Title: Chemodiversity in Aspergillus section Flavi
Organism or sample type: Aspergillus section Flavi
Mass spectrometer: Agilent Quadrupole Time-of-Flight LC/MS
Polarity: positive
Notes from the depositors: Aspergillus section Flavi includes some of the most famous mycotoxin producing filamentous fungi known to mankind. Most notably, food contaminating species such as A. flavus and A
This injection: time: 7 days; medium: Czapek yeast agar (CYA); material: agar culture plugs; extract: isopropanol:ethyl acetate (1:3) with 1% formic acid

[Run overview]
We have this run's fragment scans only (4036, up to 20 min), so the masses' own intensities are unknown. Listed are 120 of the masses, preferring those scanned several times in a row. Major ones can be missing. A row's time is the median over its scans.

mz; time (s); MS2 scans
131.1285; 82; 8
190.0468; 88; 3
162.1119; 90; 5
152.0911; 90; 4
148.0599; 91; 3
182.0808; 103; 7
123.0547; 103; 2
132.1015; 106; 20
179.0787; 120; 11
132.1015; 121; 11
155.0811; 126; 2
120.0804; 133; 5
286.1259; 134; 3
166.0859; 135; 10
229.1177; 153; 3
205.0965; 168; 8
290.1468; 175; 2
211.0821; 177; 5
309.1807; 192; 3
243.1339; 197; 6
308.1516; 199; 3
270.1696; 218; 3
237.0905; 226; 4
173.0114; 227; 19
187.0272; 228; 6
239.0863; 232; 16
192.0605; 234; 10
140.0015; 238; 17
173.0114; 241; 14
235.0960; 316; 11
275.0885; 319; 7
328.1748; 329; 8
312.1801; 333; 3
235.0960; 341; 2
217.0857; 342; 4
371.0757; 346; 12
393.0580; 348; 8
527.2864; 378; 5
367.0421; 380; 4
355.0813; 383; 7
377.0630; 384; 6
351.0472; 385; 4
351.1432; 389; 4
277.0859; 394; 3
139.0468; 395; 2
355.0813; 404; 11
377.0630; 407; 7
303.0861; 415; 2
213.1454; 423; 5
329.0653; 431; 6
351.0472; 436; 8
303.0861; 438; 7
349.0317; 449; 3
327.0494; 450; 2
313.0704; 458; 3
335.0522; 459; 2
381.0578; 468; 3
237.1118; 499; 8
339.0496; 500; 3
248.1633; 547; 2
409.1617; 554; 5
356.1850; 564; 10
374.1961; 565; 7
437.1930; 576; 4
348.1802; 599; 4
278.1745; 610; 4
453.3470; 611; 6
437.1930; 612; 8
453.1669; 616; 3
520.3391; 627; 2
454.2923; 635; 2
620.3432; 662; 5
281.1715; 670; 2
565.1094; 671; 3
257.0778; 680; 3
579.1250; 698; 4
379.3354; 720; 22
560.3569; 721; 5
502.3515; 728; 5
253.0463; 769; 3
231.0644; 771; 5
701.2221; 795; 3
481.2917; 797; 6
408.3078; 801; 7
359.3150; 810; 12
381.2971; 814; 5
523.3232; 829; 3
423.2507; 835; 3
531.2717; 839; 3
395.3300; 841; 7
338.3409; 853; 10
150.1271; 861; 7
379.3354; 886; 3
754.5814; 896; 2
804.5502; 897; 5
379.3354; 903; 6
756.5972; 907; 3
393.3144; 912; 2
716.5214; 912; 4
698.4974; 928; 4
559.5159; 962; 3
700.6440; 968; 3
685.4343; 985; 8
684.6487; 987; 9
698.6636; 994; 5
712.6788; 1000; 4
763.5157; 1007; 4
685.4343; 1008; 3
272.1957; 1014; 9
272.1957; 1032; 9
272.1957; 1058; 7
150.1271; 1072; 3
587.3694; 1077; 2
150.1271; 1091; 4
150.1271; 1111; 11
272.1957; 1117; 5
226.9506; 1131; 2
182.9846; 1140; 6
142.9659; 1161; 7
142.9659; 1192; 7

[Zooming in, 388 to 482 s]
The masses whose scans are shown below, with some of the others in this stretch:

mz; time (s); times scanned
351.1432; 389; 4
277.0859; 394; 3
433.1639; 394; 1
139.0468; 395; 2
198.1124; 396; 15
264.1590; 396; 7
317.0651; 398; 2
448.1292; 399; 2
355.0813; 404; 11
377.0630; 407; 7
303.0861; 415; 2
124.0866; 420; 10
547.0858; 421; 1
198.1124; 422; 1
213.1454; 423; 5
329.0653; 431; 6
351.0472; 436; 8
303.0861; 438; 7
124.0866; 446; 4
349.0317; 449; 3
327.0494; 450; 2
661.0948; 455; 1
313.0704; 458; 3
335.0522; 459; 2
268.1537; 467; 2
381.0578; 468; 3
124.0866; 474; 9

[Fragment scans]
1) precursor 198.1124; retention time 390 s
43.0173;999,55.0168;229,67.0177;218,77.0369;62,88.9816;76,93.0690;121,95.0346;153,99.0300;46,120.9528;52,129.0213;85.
Tentative composition C10H16NO3+. Estimated probability 0.81.
Peaks: 43.0173 C2H3O+; 55.0168 C3H3O+; 67.0177 C4H3O+; 93.0690 C7H9+

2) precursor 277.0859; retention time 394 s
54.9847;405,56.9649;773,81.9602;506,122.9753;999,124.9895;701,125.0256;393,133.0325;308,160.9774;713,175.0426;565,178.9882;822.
Likely calcium adduct ion: CaC12H17N2O3+. Estimated probability 0.87.

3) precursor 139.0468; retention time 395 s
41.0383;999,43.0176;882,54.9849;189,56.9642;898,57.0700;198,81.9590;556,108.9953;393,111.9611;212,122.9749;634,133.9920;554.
Small ions: 43.0176 C2H3O+, 41.0383 C3H5+.

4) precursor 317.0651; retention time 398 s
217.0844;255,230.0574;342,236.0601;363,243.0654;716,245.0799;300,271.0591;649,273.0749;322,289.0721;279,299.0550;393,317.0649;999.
Composition C16H13O7+; not identified further. Estimated probability 1.00.
Peaks: 230.0574 C13H10O4+•; 243.0654 C14H11O4+ (loss of C2H2O3); 245.0799 C14H13O4+ (loss of C2O3); 271.0591 C15H11O5+ (loss of CH2O2); 273.0749 C15H13O5+ (loss of CO2); 299.0550 C16H11O6+ (loss of H2O); 317.0649 C16H13O7+ precursor

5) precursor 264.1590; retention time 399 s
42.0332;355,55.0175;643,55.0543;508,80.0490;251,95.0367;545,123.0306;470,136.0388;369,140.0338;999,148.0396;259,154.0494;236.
C15H22NO3+; most likely C15H21NO3 as [M+H]+. No structure assigned. Estimated probability 0.93.
Peaks: 42.0332 C2H4N+; 55.0175 C3H3O+; 55.0543 C4H7+; 80.0490 C5H6N+; 95.0367 C5H5NO+•; 123.0306 C6H5NO2+•; 136.0388 C7H6NO2+; 140.0338 C6H6NO3+; 148.0396 C8H6NO2+; 154.0494 C7H8NO3+
Chance of each structure for C15H21NO3 [M+H]+: Pyridoxatin, C=CC1CC(C)CC(C)C1c1c(O)ccn(O)c1=O, p=0.48; C=C(C)C1CCC(C)CC1c1c(O)ccn(O)c1=O, p=0.06; CC1CCC2C(C1)c1c(ccn(O)c1=O)OC2(C)C, p=0.06; something else, p=0.40

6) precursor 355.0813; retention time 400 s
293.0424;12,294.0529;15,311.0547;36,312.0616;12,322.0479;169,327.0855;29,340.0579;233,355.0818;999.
C19H15O7+; most likely C19H14O7 as [M+H]+. No structure assigned. Estimated probability 0.97.
Peaks: 311.0547 C17H11O6+ (loss of C2H4O); 322.0479 C18H10O6+•; 327.0855 C18H15O6+ (loss of CO); 340.0579 C18H12O7+•; 355.0818 C19H15O7+ precursor
Chance of each structure for C19H14O7 [M+H]+: COc1c2c(c3oc4cccc(O)c4c(=O)c3c1OC)C1C=COC1O2, p=0.16; COc1ccc(O)c2c(=O)c3c(OC)c4c(cc3oc12)C1C=COC1O4, p=0.07; COc1cccc2oc3c4c(c(O)c(OC)c3c(=O)c12)OC1OC=CC41 (in silico), p=0.06; COc1c(O)ccc2oc3c4c(cc(OC)c3c(=O)c12)OC1OC=CC41 (in silico), p=0.04; something else, p=0.67

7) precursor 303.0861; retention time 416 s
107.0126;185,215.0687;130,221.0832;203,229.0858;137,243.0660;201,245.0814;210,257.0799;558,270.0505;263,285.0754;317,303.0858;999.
Composition C16H15O6+; not identified further. Estimated probability 1.00.
Peaks: 229.0858 C14H13O3+ (loss of C2H2O3); 243.0660 C14H11O4+ (loss of C2H4O2); 245.0814 C14H13O4+ (loss of C2H2O2); 257.0799 C15H13O4+ (loss of CH2O2); 270.0505 C15H10O5+•; 285.0754 C16H13O5+ (loss of H2O); 303.0858 C16H15O6+ precursor

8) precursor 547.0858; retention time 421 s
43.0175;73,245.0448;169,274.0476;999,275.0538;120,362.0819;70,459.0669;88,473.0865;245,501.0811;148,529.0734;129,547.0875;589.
Composition C28H19O12+; not identified further. Estimated probability 1.00. Likely class: Naphthopyrans.
Peaks: 43.0175 C2H3O+; 245.0448 C13H9O5+; 274.0476 C14H10O6+•; 473.0865 C26H17O9+ (loss of C2H2O3); 501.0811 C27H17O10+ (loss of CH2O2); 529.0734 C28H17O11+ (loss of H2O); 547.0875 C28H19O12+ precursor

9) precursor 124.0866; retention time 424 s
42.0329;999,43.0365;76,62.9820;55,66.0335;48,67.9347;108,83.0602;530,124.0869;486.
Composition C6H10N3+; not identified further. Estimated probability 0.98.
Peaks: 42.0329 C2H4N+ (loss of C4H6N2); 66.0335 C4H4N+ (loss of C2H6N2); 83.0602 C4H7N2+ (loss of C2H3N); 124.0869 C6H10N3+ precursor

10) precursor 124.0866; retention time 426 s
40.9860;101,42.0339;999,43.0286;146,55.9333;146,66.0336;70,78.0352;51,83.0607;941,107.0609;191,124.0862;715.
Composition C6H10N3+; not identified further. Estimated probability 1.00.
Peaks: 42.0339 C2H4N+ (loss of C4H6N2); 66.0336 C4H4N+ (loss of C2H6N2); 83.0607 C4H7N2+ (loss of C2H3N); 107.0609 C6H7N2+ (loss of NH3); 124.0862 C6H10N3+ precursor

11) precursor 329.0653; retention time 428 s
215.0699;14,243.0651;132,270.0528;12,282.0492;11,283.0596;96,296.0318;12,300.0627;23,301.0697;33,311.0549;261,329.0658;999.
Composition C17H13O7+; not identified further. Estimated probability 1.00.
Peaks: 215.0699 C13H11O3+; 243.0651 C14H11O4+ (loss of C3H2O3); 283.0596 C16H11O5+ (loss of CH2O2); 301.0697 C16H13O6+ (loss of CO); 311.0549 C17H11O6+ (loss of H2O); 329.0658 C17H13O7+ precursor

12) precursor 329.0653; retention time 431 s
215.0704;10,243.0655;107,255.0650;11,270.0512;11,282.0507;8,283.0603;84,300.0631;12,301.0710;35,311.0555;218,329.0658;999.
Composition C17H13O7+; not identified further. Estimated probability 1.00.
Peaks: 215.0704 C13H11O3+; 243.0655 C14H11O4+ (loss of C3H2O3); 255.0650 C15H11O4+ (loss of C2H2O3); 283.0603 C16H11O5+ (loss of CH2O2); 301.0710 C16H13O6+ (loss of CO); 311.0555 C17H11O6+ (loss of H2O); 329.0658 C17H13O7+ precursor

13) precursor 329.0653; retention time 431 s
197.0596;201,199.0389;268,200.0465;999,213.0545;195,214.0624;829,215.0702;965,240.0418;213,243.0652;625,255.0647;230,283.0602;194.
Composition C17H13O7+; not identified further. Estimated probability 1.00.
Peaks: 197.0596 C13H9O2+; 199.0389 C12H7O3+; 200.0465 C12H8O3+•; 213.0545 C13H9O3+; 214.0624 C13H10O3+•; 215.0702 C13H11O3+; 240.0418 C14H8O4+•; 243.0652 C14H11O4+ (loss of C3H2O3); 255.0647 C15H11O4+ (loss of C2H2O3); 283.0602 C16H11O5+ (loss of CH2O2)

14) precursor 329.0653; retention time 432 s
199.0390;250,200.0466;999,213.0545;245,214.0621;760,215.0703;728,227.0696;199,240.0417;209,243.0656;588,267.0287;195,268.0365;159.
Composition C17H13O7+; not identified further. Estimated probability 1.00.
Peaks: 199.0390 C12H7O3+; 200.0466 C12H8O3+•; 213.0545 C13H9O3+; 214.0621 C13H10O3+•; 215.0703 C13H11O3+; 227.0696 C14H11O3+; 240.0417 C14H8O4+•; 243.0656 C14H11O4+ (loss of C3H2O3); 268.0365 C15H8O5+•

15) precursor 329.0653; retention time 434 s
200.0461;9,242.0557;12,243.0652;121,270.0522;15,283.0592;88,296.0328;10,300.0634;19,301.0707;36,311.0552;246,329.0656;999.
C17H13O7+; most likely C17H12O7 as [M+H]+. No structure assigned. Estimated probability 0.93.
Peaks: 243.0652 C14H11O4+ (loss of C3H2O3); 283.0592 C16H11O5+ (loss of CH2O2); 301.0707 C16H13O6+ (loss of CO); 311.0552 C17H11O6+ (loss of H2O); 329.0656 C17H13O7+ precursor
Chance of each structure for C17H12O7 [M+H]+: aflatoxin G1, COc1cc2c(c3oc(=O)c4c(c13)CCOC4=O)C1C=COC1O2, p=0.22; Aflatoxin M1, COc1cc2c(c3oc(=O)c4c(c13)CCC4=O)C1(O)C=COC1O2, p=0.21; Aflatoxin Q1, COc1cc2c(c3oc(=O)c4c(c13)C(O)CC4=O)C1C=COC1O2, p=0.16; Aflatoxin B1 exo-8,9-epoxide, COc1cc2c(c3oc(=O)c4c(c13)CCC4=O)C1C(O2)OC2OC21, p=0.05; something else, p=0.36

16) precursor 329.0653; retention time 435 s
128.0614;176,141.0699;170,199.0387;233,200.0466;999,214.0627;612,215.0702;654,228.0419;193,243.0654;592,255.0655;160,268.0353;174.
C17H13O7+; most likely C17H12O7 as [M+H]+. No structure assigned. Estimated probability 0.98.
Peaks: 128.0614 C10H8+•; 141.0699 C11H9+; 199.0387 C12H7O3+; 200.0466 C12H8O3+•; 214.0627 C13H10O3+•; 215.0702 C13H11O3+; 228.0419 C13H8O4+•; 243.0654 C14H11O4+ (loss of C3H2O3); 255.0655 C15H11O4+ (loss of C2H2O3); 268.0353 C15H8O5+•
Chance of each structure for C17H12O7 [M+H]+: aflatoxin G1, COc1cc2c(c3oc(=O)c4c(c13)CCOC4=O)C1C=COC1O2, p=0.24; Aflatoxin M1, COc1cc2c(c3oc(=O)c4c(c13)CCC4=O)C1(O)C=COC1O2, p=0.06; something else, p=0.70

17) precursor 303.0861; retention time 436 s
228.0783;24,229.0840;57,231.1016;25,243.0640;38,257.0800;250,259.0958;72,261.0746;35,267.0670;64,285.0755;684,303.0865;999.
C16H15O6+; most likely C16H14O6 as [M+H]+. No structure assigned. Estimated probability 0.93.
Peaks: 243.0640 C14H11O4+ (loss of C2H4O2); 257.0800 C15H13O4+ (loss of CH2O2); 259.0958 C15H15O4+ (loss of CO2); 261.0746 C14H13O5+ (loss of C2H2O); 285.0755 C16H13O5+ (loss of H2O); 303.0865 C16H15O6+ precursor

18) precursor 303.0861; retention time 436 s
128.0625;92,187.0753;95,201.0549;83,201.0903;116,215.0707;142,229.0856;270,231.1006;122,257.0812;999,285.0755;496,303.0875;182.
C16H15O6+; most likely C16H14O6 as [M+H]+. No structure assigned. Estimated probability 0.81.
Peaks: 187.0753 C12H11O2+; 201.0549 C12H9O3+; 201.0903 C13H13O2+; 215.0707 C13H11O3+ (loss of C3H4O3); 229.0856 C14H13O3+ (loss of C2H2O3); 231.1006 C14H15O3+ (loss of C2O3); 257.0812 C15H13O4+ (loss of CH2O2); 285.0755 C16H13O5+ (loss of H2O); 303.0875 C16H15O6+ precursor

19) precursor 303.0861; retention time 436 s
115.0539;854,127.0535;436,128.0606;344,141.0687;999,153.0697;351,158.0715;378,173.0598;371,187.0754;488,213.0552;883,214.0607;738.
Tentative composition C16H15O6+. Estimated probability 0.87.
Peaks: 115.0539 C9H7+; 127.0535 C10H7+; 153.0697 C12H9+; 158.0715 C11H10O+•; 173.0598 C11H9O2+; 187.0754 C12H11O2+; 213.0552 C13H9O3+ (loss of C3H6O3)

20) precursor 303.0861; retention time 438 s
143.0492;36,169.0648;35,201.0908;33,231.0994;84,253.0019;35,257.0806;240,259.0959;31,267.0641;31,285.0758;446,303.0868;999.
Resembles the [M+H]+ spectrum of (R)Semivioxanthin (COc1cc(O)c2c(O)c3c(cc2c1)CC(C)OC3=O, m/z 275.0914); the precursor differs by +CO. So [M+H]+ of C16H14O6. The scaffold is a hypothesis.
Peaks: 201.0908 C13H13O2+; 257.0806 C15H13O4+ (loss of CH2O2); 267.0641 C16H11O4+ (loss of 2 H2O); 285.0758 C16H13O5+ (loss of H2O); 303.0868 C16H15O6+ precursor

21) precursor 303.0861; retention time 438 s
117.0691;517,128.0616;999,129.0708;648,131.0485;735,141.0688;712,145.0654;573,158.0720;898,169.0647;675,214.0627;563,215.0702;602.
C16H15O6+; most likely C16H14O6 as [M+H]+. No structure assigned. Estimated probability 0.98.
Peaks: 117.0691 C9H9+; 128.0616 C10H8+•; 131.0485 C9H7O+; 141.0688 C11H9+; 145.0654 C10H9O+; 158.0720 C11H10O+•; 169.0647 C12H9O+; 214.0627 C13H10O3+•; 215.0702 C13H11O3+ (loss of C3H4O3)
Chance of each structure for C16H14O6 [M+H]+: COc1cc(C=O)cc(-c2cc(C=O)cc(OC)c2O)c1O, p=0.16; something else, p=0.84

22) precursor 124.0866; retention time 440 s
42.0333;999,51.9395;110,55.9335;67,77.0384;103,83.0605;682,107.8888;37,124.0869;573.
Composition C6H10N3+; not identified further. Estimated probability 1.00.
Peaks: 42.0333 C2H4N+ (loss of C4H6N2); 83.0605 C4H7N2+ (loss of C2H3N); 124.0869 C6H10N3+ precursor

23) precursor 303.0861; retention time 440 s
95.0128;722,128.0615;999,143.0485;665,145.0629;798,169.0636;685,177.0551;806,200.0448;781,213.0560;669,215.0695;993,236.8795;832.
Composition C16H15O6+; not identified further. Estimated probability 0.99.
Peaks: 95.0128 C5H3O2+; 128.0615 C10H8+•; 143.0485 C10H7O+; 169.0636 C12H9O+; 177.0551 C10H9O3+; 215.0695 C13H11O3+ (loss of C3H4O3)
Chance of each structure for C16H14O6 [M+H]+: Nanaomycin A, CC1OC(CC(=O)O)CC2=C1C(=O)c1c(O)cccc1C2=O, p=0.25; COc1cc(=O)oc(C=Cc2ccc3c(c2)OCO3)c1OC, p=0.03; something else, p=0.72

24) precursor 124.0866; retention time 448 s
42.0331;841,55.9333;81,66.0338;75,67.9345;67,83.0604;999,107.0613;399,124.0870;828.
Composition C6H10N3+; not identified further. Estimated probability 1.00.
Peaks: 42.0331 C2H4N+ (loss of C4H6N2); 66.0338 C4H4N+ (loss of C2H6N2); 83.0604 C4H7N2+ (loss of C2H3N); 124.0870 C6H10N3+ precursor

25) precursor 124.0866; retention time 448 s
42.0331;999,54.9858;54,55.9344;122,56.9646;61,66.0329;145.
C6H10N3+; most likely C6H9N3 as [M+H]+. No structure assigned. Estimated probability 0.96.
Peaks: 42.0331 C2H4N+ (loss of C4H6N2); 66.0329 C4H4N+ (loss of C2H6N2)
Chance of each structure for C6H9N3 [M+H]+: 2,4,6-trimethyl-1,3,5-triazine, Cc1nc(C)nc(C)n1, p=0.17; 2-amino-4,6-dimethylpyrimidine, Cc1cc(C)nc(N)n1, p=0.05; Cyanomethine, Cc1cc(N)nc(C)n1, p=0.04; something else, p=0.74

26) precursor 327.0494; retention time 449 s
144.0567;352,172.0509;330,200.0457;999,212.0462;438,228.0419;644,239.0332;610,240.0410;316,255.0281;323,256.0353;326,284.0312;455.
C17H11O7+; most likely C17H10O7 as [M+H]+. No structure assigned. Estimated probability 0.94.
Peaks: 172.0509 C11H8O2+•; 200.0457 C12H8O3+•; 212.0462 C13H8O3+•; 228.0419 C13H8O4+•; 240.0410 C14H8O4+•; 256.0353 C14H8O5+•; 284.0312 C15H8O6+•
Chance of each structure for C17H10O7 [M+H]+: COc1cc2c(c3oc(=O)c4c(c13)CC(=O)C4=O)C1C=COC1O2 (in silico), p=0.10; COc1cc2oc3occc3c2c2oc(=O)c3c(c12)CCOC3=O, p=0.06; Tephrosol, COc1cc2c(cc1O)oc(=O)c1c3cc4c(cc3oc21)OCO4, p=0.04; 2-Hydroxyflemichapparin C, COc1cc2oc(=O)c3c4cc5c(cc4oc3c2cc1O)OCO5, p=0.03; Sophoracoumestan B, COc1c(O)ccc2c1oc(=O)c1c3cc4c(cc3oc21)OCO4, p=0.03; something else, p=0.74

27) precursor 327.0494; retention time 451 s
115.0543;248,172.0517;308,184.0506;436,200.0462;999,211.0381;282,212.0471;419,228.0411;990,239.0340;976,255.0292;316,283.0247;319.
C17H11O7+; most likely C17H10O7 as [M+H]+. No structure assigned. Estimated probability 0.95.
Peaks: 115.0543 C9H7+; 172.0517 C11H8O2+•; 200.0462 C12H8O3+•; 211.0381 C13H7O3+; 212.0471 C13H8O3+•; 228.0411 C13H8O4+•
Chance of each structure for C17H10O7 [M+H]+: COc1cc2c(c3oc(=O)c4c(c13)CC(=O)C4=O)C1C=COC1O2 (in silico), p=0.10; COc1cc2oc3occc3c2c2oc(=O)c3c(c12)CCOC3=O, p=0.06; Tephrosol, COc1cc2c(cc1O)oc(=O)c1c3cc4c(cc3oc21)OCO4, p=0.04; 2-Hydroxyflemichapparin C, COc1cc2oc(=O)c3c4cc5c(cc4oc3c2cc1O)OCO5, p=0.03; Sophoracoumestan B, COc1c(O)ccc2c1oc(=O)c1c3cc4c(cc3oc21)OCO4, p=0.03; something else, p=0.74

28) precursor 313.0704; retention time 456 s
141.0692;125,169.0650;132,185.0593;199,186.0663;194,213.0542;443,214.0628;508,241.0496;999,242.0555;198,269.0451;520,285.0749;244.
Putatively Aflatoxin b1 (C17H12O6, [M+H]+): O1C=CC2c3c(cc(OC)c4c5c(c(=O)oc34)C(=O)CC5)OC12.
Peaks: 141.0692 C11H9+; 169.0650 C12H9O+; 185.0593 C12H9O2+; 186.0663 C12H10O2+•; 213.0542 C13H9O3+; 214.0628 C13H10O3+•; 241.0496 C14H9O4+ (loss of C3H4O2); 269.0451 C15H9O5+ (loss of C2H4O); 285.0749 C16H13O5+ (loss of CO)

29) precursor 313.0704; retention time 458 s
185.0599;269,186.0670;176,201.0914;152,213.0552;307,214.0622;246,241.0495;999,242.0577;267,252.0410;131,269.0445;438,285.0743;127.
Tentative: Aflatoxin b1 (C17H12O6, [M+H]+), COc1cc2c(c3oc(=O)c4c(c13)CCC4=O)C1C=COC1O2, or a close isomer.
Peaks: 185.0599 C12H9O2+; 186.0670 C12H10O2+•; 213.0552 C13H9O3+; 214.0622 C13H10O3+•; 241.0495 C14H9O4+ (loss of C3H4O2); 242.0577 C14H10O4+•; 252.0410 C15H8O4+•; 269.0445 C15H9O5+ (loss of C2H4O); 285.0743 C16H13O5+ (loss of CO)

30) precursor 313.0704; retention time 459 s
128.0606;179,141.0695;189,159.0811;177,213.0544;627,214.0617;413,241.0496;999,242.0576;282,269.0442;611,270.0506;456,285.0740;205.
Tentative: Aflatoxin b1 (C17H12O6, [M+H]+), COc1cc2c(c3oc(=O)c4c(c13)CCC4=O)C1C=COC1O2, or a close isomer.
Peaks: 141.0695 C11H9+; 213.0544 C13H9O3+; 214.0617 C13H10O3+•; 241.0496 C14H9O4+ (loss of C3H4O2); 242.0576 C14H10O4+•; 269.0442 C15H9O5+ (loss of C2H4O); 270.0506 C15H10O5+•; 285.0740 C16H13O5+ (loss of CO)

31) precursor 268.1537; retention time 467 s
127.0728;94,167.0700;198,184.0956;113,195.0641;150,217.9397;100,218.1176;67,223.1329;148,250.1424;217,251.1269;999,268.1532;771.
Composition C14H22NO4+; not identified further. Estimated probability 0.96.
Peaks: 167.0700 C9H11O3+; 184.0956 C9H14NO3+ (loss of C5H8O); 195.0641 C10H11O4+ (loss of C4H11N); 218.1176 C13H16NO2+; 223.1329 C13H19O3+ (loss of CH3NO); 250.1424 C14H20NO3+ (loss of H2O); 251.1269 C14H19O4+ (loss of NH3); 268.1532 C14H22NO4+ precursor

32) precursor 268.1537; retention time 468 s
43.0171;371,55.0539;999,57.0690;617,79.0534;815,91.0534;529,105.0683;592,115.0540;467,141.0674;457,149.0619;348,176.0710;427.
Tentative composition C14H22NO4+. Estimated probability 0.72.
Peaks: 43.0171 C2H3O+; 55.0539 C4H7+; 57.0690 C4H9+; 79.0534 C6H7+; 91.0534 C7H7+; 115.0540 C9H7+

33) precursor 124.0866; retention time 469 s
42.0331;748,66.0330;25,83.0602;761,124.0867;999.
Composition C6H10N3+; not identified further. Estimated probability 0.98.
Peaks: 42.0331 C2H4N+ (loss of C4H6N2); 83.0602 C4H7N2+ (loss of C2H3N); 124.0867 C6H10N3+ precursor

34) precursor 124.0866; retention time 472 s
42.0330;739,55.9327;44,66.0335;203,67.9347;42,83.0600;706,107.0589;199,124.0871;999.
Composition C6H10N3+; not identified further. Estimated probability 1.00.
Peaks: 42.0330 C2H4N+ (loss of C4H6N2); 66.0335 C4H4N+ (loss of C2H6N2); 83.0600 C4H7N2+ (loss of C2H3N); 124.0871 C6H10N3+ precursor

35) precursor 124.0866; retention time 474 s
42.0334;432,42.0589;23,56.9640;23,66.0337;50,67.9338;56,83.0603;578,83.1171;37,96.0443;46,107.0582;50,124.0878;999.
Composition C6H10N3+; not identified further. Estimated probability 1.00.
Peaks: 42.0334 C2H4N+ (loss of C4H6N2); 66.0337 C4H4N+ (loss of C2H6N2); 83.0603 C4H7N2+ (loss of C2H3N); 124.0878 C6H10N3+ precursor

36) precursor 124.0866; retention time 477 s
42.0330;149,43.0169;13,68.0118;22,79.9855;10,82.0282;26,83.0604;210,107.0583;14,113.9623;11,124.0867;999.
Composition C6H10N3+; not identified further. Estimated probability 1.00.
Peaks: 42.0330 C2H4N+ (loss of C4H6N2); 83.0604 C4H7N2+ (loss of C2H3N); 124.0867 C6H10N3+ precursor

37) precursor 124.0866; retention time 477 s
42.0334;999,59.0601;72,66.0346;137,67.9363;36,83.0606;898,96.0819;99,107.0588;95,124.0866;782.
Composition C6H10N3+; not identified further. Estimated probability 1.00.
Peaks: 42.0334 C2H4N+ (loss of C4H6N2); 59.0601 C2H7N2+ (loss of C4H3N); 66.0346 C4H4N+ (loss of C2H6N2); 83.0606 C4H7N2+ (loss of C2H3N); 124.0866 C6H10N3+ precursor

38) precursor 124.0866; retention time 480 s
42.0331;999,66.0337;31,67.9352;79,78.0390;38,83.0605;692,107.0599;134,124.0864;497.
Composition C6H10N3+; not identified further. Estimated probability 1.00.
Peaks: 42.0331 C2H4N+ (loss of C4H6N2); 83.0605 C4H7N2+ (loss of C2H3N); 107.0599 C6H7N2+ (loss of NH3); 124.0864 C6H10N3+ precursor

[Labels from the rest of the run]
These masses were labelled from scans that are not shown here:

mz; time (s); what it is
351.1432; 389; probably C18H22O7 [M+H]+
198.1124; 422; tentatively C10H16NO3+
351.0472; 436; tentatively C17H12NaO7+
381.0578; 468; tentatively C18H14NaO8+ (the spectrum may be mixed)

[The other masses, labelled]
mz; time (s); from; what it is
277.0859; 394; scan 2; probably a calcium adduct ion
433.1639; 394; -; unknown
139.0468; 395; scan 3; unknown
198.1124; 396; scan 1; tentatively C10H16NO3+
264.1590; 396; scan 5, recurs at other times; probably C15H21NO3 [M+H]+ (perhaps background, or a peak's tail)
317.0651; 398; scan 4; C16H13O7+
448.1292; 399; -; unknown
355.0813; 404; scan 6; probably C19H14O7 [M+H]+
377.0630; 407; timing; probably [M+Na]+ of the molecule that gives 355.0813 (C19H14O7)
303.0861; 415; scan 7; C16H15O6+
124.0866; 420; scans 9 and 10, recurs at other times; C6H10N3+ (perhaps background, or a peak's tail)
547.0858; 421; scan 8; C28H19O12+
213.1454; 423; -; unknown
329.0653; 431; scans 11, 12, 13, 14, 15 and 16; probably C17H12O7 [M+H]+
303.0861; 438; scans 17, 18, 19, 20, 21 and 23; probably C16H14O6 [M+H]+
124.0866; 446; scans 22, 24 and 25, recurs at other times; probably C6H9N3 [M+H]+ (perhaps background, or a peak's tail)
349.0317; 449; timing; probably [M+Na]+ of the molecule that gives 327.0494 (C17H10O7)
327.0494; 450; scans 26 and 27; probably C17H10O7 [M+H]+
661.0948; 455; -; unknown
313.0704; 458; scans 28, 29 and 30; putatively Aflatoxin b1, C17H12O6 [M+H]+
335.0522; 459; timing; probably [M+Na]+ of the molecule that gives 313.0704 (putatively Aflatoxin b1)
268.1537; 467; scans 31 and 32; C14H22NO4+
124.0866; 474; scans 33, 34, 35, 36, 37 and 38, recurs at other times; C6H10N3+ (perhaps background, or a peak's tail)

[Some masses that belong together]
- At 404 s, 2 masses probably come from one molecule, C19H14O7: 355.0813 [M+H]+ and 377.0630 [M+Na]+.
- At 450 s, 2 masses probably come from one molecule, C17H10O7: 327.0494 [M+H]+ and 349.0317 [M+Na]+.
- At 458 s, 2 masses probably come from one molecule, putatively Aflatoxin b1 (C17H12O6): 313.0704 [M+H]+ and 335.0522 [M+Na]+.